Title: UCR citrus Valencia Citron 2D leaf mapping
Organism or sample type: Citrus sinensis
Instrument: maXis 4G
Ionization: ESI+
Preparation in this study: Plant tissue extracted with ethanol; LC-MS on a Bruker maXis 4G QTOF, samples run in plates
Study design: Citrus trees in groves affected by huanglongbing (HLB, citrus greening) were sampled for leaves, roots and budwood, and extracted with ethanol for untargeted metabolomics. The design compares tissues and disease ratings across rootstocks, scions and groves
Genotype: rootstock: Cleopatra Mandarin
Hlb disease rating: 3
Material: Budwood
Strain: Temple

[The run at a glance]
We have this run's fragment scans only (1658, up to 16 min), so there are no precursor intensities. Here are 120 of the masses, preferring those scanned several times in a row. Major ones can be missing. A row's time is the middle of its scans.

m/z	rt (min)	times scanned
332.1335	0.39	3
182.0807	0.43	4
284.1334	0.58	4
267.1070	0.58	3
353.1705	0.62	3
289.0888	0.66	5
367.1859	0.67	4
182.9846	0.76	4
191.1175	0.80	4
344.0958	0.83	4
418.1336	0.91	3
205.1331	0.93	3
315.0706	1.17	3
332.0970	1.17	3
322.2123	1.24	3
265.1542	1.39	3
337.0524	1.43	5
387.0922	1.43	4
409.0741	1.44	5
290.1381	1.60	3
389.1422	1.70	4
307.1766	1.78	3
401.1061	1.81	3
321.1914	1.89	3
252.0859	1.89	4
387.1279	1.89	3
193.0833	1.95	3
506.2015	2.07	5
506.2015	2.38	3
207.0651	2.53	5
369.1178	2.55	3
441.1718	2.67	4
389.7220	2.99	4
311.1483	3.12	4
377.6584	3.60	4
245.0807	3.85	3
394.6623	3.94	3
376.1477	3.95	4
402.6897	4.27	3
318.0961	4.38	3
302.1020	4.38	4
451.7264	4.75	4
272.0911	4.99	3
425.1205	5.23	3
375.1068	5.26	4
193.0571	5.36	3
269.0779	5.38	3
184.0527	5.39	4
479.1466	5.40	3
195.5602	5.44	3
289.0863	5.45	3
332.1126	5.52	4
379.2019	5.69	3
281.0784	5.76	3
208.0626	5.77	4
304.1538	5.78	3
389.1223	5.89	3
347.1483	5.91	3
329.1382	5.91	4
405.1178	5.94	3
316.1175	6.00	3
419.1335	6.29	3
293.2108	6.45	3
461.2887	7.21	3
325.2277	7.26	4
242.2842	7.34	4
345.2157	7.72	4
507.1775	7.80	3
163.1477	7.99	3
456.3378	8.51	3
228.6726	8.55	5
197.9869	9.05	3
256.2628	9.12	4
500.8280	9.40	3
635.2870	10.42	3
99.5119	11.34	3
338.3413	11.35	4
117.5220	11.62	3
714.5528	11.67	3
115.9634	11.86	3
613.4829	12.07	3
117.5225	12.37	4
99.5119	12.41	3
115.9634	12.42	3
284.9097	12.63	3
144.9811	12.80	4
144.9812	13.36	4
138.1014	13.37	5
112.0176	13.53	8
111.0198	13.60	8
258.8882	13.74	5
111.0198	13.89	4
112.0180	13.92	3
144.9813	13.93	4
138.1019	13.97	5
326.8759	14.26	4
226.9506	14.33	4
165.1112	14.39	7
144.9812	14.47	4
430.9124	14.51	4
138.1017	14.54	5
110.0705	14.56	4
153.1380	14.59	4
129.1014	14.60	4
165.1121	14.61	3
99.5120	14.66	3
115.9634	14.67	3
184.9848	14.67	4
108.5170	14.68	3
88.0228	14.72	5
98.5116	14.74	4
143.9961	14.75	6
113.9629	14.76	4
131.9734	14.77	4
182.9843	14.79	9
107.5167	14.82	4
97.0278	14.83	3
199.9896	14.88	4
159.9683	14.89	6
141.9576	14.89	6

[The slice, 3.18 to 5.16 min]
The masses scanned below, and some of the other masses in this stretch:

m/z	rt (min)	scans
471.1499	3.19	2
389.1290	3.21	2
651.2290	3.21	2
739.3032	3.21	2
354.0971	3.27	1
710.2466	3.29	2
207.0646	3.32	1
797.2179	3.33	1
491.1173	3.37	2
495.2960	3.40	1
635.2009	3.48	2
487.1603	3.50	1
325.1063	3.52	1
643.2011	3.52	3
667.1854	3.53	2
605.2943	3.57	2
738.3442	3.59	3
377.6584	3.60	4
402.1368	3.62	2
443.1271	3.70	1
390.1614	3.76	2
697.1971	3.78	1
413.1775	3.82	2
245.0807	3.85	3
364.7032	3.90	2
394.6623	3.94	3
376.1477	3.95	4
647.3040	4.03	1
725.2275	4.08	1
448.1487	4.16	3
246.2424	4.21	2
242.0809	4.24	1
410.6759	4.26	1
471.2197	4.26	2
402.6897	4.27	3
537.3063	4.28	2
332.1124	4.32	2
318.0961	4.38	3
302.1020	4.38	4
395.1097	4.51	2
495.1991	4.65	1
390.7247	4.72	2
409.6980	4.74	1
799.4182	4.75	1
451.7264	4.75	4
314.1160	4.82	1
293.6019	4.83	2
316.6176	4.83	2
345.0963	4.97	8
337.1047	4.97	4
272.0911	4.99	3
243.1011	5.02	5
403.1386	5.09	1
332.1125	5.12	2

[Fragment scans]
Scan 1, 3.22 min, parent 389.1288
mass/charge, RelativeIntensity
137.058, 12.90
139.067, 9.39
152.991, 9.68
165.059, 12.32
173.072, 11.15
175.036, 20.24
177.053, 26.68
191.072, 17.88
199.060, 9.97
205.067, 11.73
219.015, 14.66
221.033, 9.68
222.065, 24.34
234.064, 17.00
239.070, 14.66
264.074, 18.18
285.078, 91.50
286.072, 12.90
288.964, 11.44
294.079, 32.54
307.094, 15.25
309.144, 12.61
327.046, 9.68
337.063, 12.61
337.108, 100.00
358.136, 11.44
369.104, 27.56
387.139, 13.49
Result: Ranked ion formulas (unconfirmed): C18H21N4O4S+, score 0.12.

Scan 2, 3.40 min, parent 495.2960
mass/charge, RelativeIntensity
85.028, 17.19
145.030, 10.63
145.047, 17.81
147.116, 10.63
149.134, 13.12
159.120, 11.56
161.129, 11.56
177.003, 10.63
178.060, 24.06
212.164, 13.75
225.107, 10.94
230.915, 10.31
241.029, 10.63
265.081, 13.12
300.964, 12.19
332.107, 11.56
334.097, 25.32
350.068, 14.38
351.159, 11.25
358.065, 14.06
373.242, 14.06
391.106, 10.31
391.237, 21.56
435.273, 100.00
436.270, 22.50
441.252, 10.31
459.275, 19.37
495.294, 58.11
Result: Mass differences fit 2 H2O to 459.275, C2H4O2 to 435.273. By mass alone: 147.116 C11H15+, 85.028 C4H5O2+.

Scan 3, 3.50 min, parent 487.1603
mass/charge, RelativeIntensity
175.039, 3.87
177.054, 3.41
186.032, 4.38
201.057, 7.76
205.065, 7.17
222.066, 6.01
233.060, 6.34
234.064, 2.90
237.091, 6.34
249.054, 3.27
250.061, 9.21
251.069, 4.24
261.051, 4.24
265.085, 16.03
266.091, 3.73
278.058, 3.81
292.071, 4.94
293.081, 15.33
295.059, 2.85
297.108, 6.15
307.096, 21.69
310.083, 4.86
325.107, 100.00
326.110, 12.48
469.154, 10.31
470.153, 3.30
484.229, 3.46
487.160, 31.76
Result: Assigned product ions: 325.107 C19H17O5+, 307.096 C19H15O4+, 293.081 C18H13O4+, 265.085 C17H13O3+. Ion formula C25H27O10+; adduct and structure open.

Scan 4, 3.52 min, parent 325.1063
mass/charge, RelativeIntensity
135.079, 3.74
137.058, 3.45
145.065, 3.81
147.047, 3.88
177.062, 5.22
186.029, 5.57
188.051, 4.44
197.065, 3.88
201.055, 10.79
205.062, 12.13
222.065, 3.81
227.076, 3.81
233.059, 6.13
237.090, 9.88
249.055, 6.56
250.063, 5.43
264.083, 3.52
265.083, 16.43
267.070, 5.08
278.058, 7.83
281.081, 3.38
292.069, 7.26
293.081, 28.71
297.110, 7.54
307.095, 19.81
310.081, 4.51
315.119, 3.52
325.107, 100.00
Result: Peaks explained: 307.095 C19H15O4+, 293.081 C18H13O4+. Ion formula C19H17O5+; adduct and structure open. Possibly formed in the source.

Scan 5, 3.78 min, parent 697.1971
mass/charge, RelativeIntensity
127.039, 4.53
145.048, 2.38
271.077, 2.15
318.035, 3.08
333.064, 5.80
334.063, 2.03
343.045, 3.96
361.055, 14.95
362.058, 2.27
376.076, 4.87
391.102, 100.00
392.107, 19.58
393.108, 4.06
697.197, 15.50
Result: Peaks explained: 391.102 C19H19O9+, 361.055 C17H13O9+. Likely formula C31H36O18 ([M+H]+, ion C31H37O18+).
Structure candidates for C31H36O18 [M+H]+, most likely first:
- 0.26 COc1cc(-c2oc3c(OC)c(O)c(OC)c(OC)c3c(=O)c2OC2OC(COC(=O)CC(C)(O)CC(=O)O)C(O)C(O)C2O)ccc1O
- 0.74 none of these

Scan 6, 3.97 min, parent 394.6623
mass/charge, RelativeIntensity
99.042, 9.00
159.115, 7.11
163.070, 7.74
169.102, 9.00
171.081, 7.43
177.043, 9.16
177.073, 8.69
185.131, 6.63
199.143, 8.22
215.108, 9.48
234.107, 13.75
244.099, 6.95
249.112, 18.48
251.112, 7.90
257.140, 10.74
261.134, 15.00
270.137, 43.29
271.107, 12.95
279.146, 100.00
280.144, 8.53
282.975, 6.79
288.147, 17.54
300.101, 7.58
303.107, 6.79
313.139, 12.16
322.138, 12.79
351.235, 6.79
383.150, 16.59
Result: Not annotated.

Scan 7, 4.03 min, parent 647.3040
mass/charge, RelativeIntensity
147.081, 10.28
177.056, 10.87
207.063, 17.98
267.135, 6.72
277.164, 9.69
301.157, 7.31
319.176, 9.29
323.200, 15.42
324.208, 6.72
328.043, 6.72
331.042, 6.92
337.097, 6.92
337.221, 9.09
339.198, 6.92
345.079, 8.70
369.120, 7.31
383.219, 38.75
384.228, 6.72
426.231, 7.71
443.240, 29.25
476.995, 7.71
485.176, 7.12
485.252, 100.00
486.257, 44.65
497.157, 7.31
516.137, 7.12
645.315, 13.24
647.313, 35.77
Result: Mass differences fit C6H10O5 to 485.252, C12H20O10 to 323.200.

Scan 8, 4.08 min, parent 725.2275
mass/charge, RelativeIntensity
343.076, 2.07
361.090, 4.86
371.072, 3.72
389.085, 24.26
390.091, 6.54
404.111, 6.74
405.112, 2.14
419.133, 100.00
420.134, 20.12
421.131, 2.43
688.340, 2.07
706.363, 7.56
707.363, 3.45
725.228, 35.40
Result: Fragments: 419.133 C21H23O9+, 389.085 C19H17O9+, 361.090 C18H17O8+. Likely formula C33H40O18 ([M+H]+, ion C33H41O18+). Likely class: Flavonoids.
Structure candidates for C33H40O18 [M+H]+, most likely first:
- 0.43 Natsudaidain 3-(4-O-3-hydroxy-3-methylglutaroylglucoside), COc1ccc(-c2oc3c(OC)c(OC)c(OC)c(OC)c3c(=O)c2OC2OC(CO)C(OC(=O)CC(C)(O)CC(=O)O)C(O)C2O)cc1OC
- 0.36 COc1ccc(-c2oc3c(OC)c(OC)c(OC)c(OC)c3c(=O)c2OC2OC(COC(=O)CC(C)(O)CC(=O)O)C(O)C(O)C2O)cc1OC
- 0.21 none of these

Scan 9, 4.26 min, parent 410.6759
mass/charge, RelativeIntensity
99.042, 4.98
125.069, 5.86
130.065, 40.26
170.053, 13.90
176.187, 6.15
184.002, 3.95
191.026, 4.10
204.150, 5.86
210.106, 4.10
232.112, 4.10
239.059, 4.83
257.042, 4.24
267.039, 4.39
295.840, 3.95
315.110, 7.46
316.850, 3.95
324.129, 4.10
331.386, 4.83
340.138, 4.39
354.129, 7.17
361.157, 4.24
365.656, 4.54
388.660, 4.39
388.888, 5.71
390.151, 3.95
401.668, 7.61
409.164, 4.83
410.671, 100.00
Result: Mass differences fit CH3NO to 365.656. By mass alone: 130.065 C9H8N+.

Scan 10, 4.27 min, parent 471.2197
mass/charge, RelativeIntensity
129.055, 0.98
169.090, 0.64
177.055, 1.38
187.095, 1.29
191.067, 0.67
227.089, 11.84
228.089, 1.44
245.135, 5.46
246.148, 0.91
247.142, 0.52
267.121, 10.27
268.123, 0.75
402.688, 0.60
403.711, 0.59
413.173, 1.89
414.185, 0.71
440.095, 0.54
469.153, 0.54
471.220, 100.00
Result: Assigned ions: 245.135 C10H22NaO5+, 177.055 C10H9O3+, 129.055 C6H9O3+. Likely formula C21H36O10 ([M+Na]+, ion C21H36NaO10+).

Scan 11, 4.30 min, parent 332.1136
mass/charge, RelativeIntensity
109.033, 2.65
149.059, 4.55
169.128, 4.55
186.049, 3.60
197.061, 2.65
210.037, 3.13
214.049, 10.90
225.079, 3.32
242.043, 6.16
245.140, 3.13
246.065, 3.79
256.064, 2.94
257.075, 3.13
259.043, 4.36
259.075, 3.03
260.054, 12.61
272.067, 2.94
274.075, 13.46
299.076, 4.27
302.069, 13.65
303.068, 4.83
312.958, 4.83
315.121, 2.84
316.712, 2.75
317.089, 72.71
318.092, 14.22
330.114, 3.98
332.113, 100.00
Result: Assigned product ions: 260.054 C13H10NO5+, 242.043 C13H8NO4+, 214.049 C12H8NO3+. Likely formula C17H17NO6 ([M+H]+, ion C17H18NO6+). Likely class: Quinolines and derivatives.

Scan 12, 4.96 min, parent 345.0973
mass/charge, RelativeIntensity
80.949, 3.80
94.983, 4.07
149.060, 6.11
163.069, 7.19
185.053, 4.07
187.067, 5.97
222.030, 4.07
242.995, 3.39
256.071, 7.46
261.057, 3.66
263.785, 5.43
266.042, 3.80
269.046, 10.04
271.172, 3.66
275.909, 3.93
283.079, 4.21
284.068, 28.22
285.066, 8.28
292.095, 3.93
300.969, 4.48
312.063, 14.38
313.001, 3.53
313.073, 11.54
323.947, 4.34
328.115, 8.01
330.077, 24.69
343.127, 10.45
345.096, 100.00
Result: Fragments: 269.046 C15H9O5+, 149.060 C9H9O2+. Likely formula C18H16O7 ([M+H]+, ion C18H17O7+).

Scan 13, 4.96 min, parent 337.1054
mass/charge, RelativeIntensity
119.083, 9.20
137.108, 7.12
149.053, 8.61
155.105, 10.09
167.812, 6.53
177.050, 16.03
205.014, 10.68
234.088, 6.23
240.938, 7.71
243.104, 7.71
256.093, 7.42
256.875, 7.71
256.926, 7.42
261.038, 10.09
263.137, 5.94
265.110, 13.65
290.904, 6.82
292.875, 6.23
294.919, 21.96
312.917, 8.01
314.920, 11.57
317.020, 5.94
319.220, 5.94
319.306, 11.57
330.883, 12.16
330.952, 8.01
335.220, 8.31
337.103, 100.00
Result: Ion formula C18H18NaO5+; adduct and structure open. This ion alone may not settle the call.

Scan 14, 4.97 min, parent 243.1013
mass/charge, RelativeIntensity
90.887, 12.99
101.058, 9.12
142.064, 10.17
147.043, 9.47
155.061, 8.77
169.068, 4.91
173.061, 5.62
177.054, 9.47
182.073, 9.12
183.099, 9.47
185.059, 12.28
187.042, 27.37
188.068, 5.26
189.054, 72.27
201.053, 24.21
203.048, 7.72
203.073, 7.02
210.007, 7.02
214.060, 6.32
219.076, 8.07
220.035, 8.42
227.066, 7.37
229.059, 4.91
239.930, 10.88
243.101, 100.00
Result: Mass differences fit C3H6 to 201.053. Assigned product ions: 201.053 C12H9O3+, 189.054 C11H9O3+, 185.059 C12H9O2+. Likely formula C15H14O3 ([M+H]+, ion C15H15O3+).
Structure candidates, most likely first:
- 0.09 Auraptenol, C=C(C)C(O)Cc1c(OC)ccc2ccc(=O)oc12 as [M+H-H2O]+
- 0.08 C=C(C)C1Cc2c(ccc3oc(C)cc(=O)c23)O1 as [M+H]+
- 0.03 CC1=CCc2cc3c(=O)cc(C)oc3cc2OC1 as [M+H]+ (in silico)
- 0.80 none of these

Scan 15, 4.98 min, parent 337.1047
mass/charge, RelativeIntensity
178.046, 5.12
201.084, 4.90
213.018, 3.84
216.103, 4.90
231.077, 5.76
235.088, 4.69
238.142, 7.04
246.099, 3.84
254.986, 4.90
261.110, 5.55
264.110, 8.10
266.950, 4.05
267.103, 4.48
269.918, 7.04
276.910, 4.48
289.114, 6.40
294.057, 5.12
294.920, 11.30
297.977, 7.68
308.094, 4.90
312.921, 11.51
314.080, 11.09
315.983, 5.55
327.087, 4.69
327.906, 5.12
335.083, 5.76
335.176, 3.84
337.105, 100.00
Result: Best ion formula, uncertain: C18H18NaO5+. This ion alone may not settle the call.

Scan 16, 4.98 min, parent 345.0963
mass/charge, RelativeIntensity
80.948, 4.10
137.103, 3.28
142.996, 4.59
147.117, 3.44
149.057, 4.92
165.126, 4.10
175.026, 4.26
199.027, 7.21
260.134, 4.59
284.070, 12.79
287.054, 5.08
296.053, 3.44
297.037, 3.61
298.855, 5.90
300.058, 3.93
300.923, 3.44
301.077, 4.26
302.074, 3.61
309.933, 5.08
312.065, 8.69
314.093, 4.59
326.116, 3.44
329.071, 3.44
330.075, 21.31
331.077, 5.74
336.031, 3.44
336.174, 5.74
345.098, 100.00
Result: Best ion formula, uncertain: C18H17O7+.

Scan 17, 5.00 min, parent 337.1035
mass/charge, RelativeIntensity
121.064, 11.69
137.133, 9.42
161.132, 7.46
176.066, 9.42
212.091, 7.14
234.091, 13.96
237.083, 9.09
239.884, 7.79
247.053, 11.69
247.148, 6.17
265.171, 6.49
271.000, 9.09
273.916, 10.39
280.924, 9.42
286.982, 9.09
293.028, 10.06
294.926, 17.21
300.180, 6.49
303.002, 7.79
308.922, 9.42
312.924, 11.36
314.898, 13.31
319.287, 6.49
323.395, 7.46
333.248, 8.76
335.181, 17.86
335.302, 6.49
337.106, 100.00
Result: Best ion formula, uncertain: C18H18NaO5+. This ion alone may not settle the call.

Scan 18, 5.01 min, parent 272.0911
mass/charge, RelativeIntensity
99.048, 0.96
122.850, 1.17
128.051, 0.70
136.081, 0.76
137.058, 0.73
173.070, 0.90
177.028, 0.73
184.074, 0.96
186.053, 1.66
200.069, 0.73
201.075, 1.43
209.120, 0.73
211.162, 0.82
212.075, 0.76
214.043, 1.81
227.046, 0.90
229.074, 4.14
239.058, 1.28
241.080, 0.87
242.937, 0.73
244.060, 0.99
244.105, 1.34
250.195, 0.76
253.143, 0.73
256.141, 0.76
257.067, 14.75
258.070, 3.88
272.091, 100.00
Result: Peaks explained: 244.060 C13H10NO4+, 200.069 C12H10NO2+, 186.053 C11H8NO2+. Best ion formula, uncertain: C15H14NO4+.

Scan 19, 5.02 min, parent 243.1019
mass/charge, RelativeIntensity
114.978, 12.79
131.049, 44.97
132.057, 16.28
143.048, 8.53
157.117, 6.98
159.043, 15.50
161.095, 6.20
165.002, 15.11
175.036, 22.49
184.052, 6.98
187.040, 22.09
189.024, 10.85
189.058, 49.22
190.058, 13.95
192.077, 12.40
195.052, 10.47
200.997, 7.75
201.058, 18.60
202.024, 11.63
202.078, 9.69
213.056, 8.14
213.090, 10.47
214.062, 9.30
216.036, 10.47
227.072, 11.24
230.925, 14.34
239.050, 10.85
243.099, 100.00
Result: Mass differences fit CH2O to 213.090. Ion formula C15H15O3+; adduct and structure open.

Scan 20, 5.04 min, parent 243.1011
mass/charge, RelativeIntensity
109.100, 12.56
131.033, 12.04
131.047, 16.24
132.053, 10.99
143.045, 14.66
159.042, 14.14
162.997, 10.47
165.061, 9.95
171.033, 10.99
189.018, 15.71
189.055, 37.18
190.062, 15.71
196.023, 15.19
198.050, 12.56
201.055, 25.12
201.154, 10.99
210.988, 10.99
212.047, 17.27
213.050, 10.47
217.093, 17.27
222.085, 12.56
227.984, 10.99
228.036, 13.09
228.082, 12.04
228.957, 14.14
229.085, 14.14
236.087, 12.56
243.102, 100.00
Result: Assigned ions: 229.085 C14H13O3+, 201.055 C12H9O3+, 189.055 C11H9O3+, 131.047 C9H7O+. Best ion formula, uncertain: C15H15O3+.

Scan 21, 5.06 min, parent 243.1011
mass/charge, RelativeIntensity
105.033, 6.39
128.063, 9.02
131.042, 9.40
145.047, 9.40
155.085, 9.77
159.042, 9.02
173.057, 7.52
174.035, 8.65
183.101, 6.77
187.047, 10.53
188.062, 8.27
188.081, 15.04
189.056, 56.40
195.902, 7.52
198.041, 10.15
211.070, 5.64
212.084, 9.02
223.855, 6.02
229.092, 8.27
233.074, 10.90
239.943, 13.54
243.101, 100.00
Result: Assigned ions: 189.056 C11H9O3+, 155.085 C12H11+, 105.033 C7H5O+. Best ion formula, uncertain: C15H15O3+.

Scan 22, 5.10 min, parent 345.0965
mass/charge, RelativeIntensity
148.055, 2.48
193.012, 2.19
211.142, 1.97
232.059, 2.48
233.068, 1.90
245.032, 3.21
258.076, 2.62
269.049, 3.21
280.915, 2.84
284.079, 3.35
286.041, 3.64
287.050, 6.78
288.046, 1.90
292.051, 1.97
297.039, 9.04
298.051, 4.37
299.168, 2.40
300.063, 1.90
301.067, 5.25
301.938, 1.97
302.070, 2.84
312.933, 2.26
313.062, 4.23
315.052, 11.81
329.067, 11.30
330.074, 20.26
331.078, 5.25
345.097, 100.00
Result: Likely formula C18H16O7 ([M+H]+, ion C18H17O7+). Likely class: Flavonoids.
Structure candidates for C18H16O7 [M+H]+, most likely first:
- 0.10 Cirsilineol, COc1cc(-c2cc(=O)c3c(O)c(OC)c(OC)cc3o2)ccc1O
- 0.05 Eupatorin, COc1ccc(-c2cc(=O)c3c(O)c(OC)c(OC)cc3o2)cc1O
- 0.85 none of these

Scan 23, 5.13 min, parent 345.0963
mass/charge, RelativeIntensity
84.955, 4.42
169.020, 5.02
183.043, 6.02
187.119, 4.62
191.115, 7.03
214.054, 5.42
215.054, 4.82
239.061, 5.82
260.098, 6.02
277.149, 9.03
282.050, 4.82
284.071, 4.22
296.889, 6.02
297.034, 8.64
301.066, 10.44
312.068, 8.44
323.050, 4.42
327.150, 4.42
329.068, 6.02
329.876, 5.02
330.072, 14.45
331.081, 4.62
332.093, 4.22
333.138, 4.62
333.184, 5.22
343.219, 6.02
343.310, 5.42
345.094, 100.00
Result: Mass differences fit C6H10O5 to 183.043. Fragments: 331.081 C17H15O7+, 215.054 C9H11O6+, 183.043 C12H7O2+. Best ion formula, uncertain: C18H17O7+.

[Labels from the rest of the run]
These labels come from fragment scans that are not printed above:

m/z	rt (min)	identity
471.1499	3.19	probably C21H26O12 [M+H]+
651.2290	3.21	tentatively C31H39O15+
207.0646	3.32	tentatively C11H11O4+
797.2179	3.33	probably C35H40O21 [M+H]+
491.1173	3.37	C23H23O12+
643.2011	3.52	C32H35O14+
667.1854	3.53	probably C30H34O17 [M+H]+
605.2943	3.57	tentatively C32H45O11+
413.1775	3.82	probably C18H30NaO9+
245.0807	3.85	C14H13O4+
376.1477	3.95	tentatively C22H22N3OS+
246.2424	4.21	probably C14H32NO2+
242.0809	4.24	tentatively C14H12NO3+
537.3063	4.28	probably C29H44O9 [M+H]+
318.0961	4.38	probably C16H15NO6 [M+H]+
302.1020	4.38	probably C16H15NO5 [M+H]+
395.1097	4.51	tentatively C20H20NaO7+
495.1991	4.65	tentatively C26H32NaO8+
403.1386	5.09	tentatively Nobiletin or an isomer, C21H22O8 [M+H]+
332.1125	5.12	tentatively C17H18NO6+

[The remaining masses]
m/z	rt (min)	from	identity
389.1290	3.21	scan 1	unlabelled
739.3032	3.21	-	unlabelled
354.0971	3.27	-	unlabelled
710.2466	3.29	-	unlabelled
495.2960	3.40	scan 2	unlabelled
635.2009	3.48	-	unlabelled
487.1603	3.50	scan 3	C25H27O10+
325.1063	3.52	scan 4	C19H17O5+
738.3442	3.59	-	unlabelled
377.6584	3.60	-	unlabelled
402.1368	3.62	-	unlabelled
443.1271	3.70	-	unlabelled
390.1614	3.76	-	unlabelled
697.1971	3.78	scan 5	probably C31H36O18 [M+H]+
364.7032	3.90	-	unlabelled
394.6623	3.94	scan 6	unlabelled
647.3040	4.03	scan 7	unlabelled
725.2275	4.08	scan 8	probably C33H40O18 [M+H]+
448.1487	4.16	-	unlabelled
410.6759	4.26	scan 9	unlabelled
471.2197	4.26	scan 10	probably C21H36O10 [M+Na]+
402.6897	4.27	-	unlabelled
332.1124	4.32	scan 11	probably C17H17NO6 [M+H]+
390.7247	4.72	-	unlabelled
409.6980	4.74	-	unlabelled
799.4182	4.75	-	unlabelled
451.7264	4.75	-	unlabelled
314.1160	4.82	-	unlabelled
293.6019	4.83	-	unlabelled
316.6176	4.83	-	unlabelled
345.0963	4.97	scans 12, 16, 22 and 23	probably C18H16O7 [M+H]+
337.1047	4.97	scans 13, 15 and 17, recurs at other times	probably C18H18NaO5+ (perhaps background, or a peak's tail)
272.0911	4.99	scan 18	tentatively C15H14NO4+
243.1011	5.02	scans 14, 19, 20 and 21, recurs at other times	probably C15H14O3 [M+H]+ (perhaps background, or a peak's tail)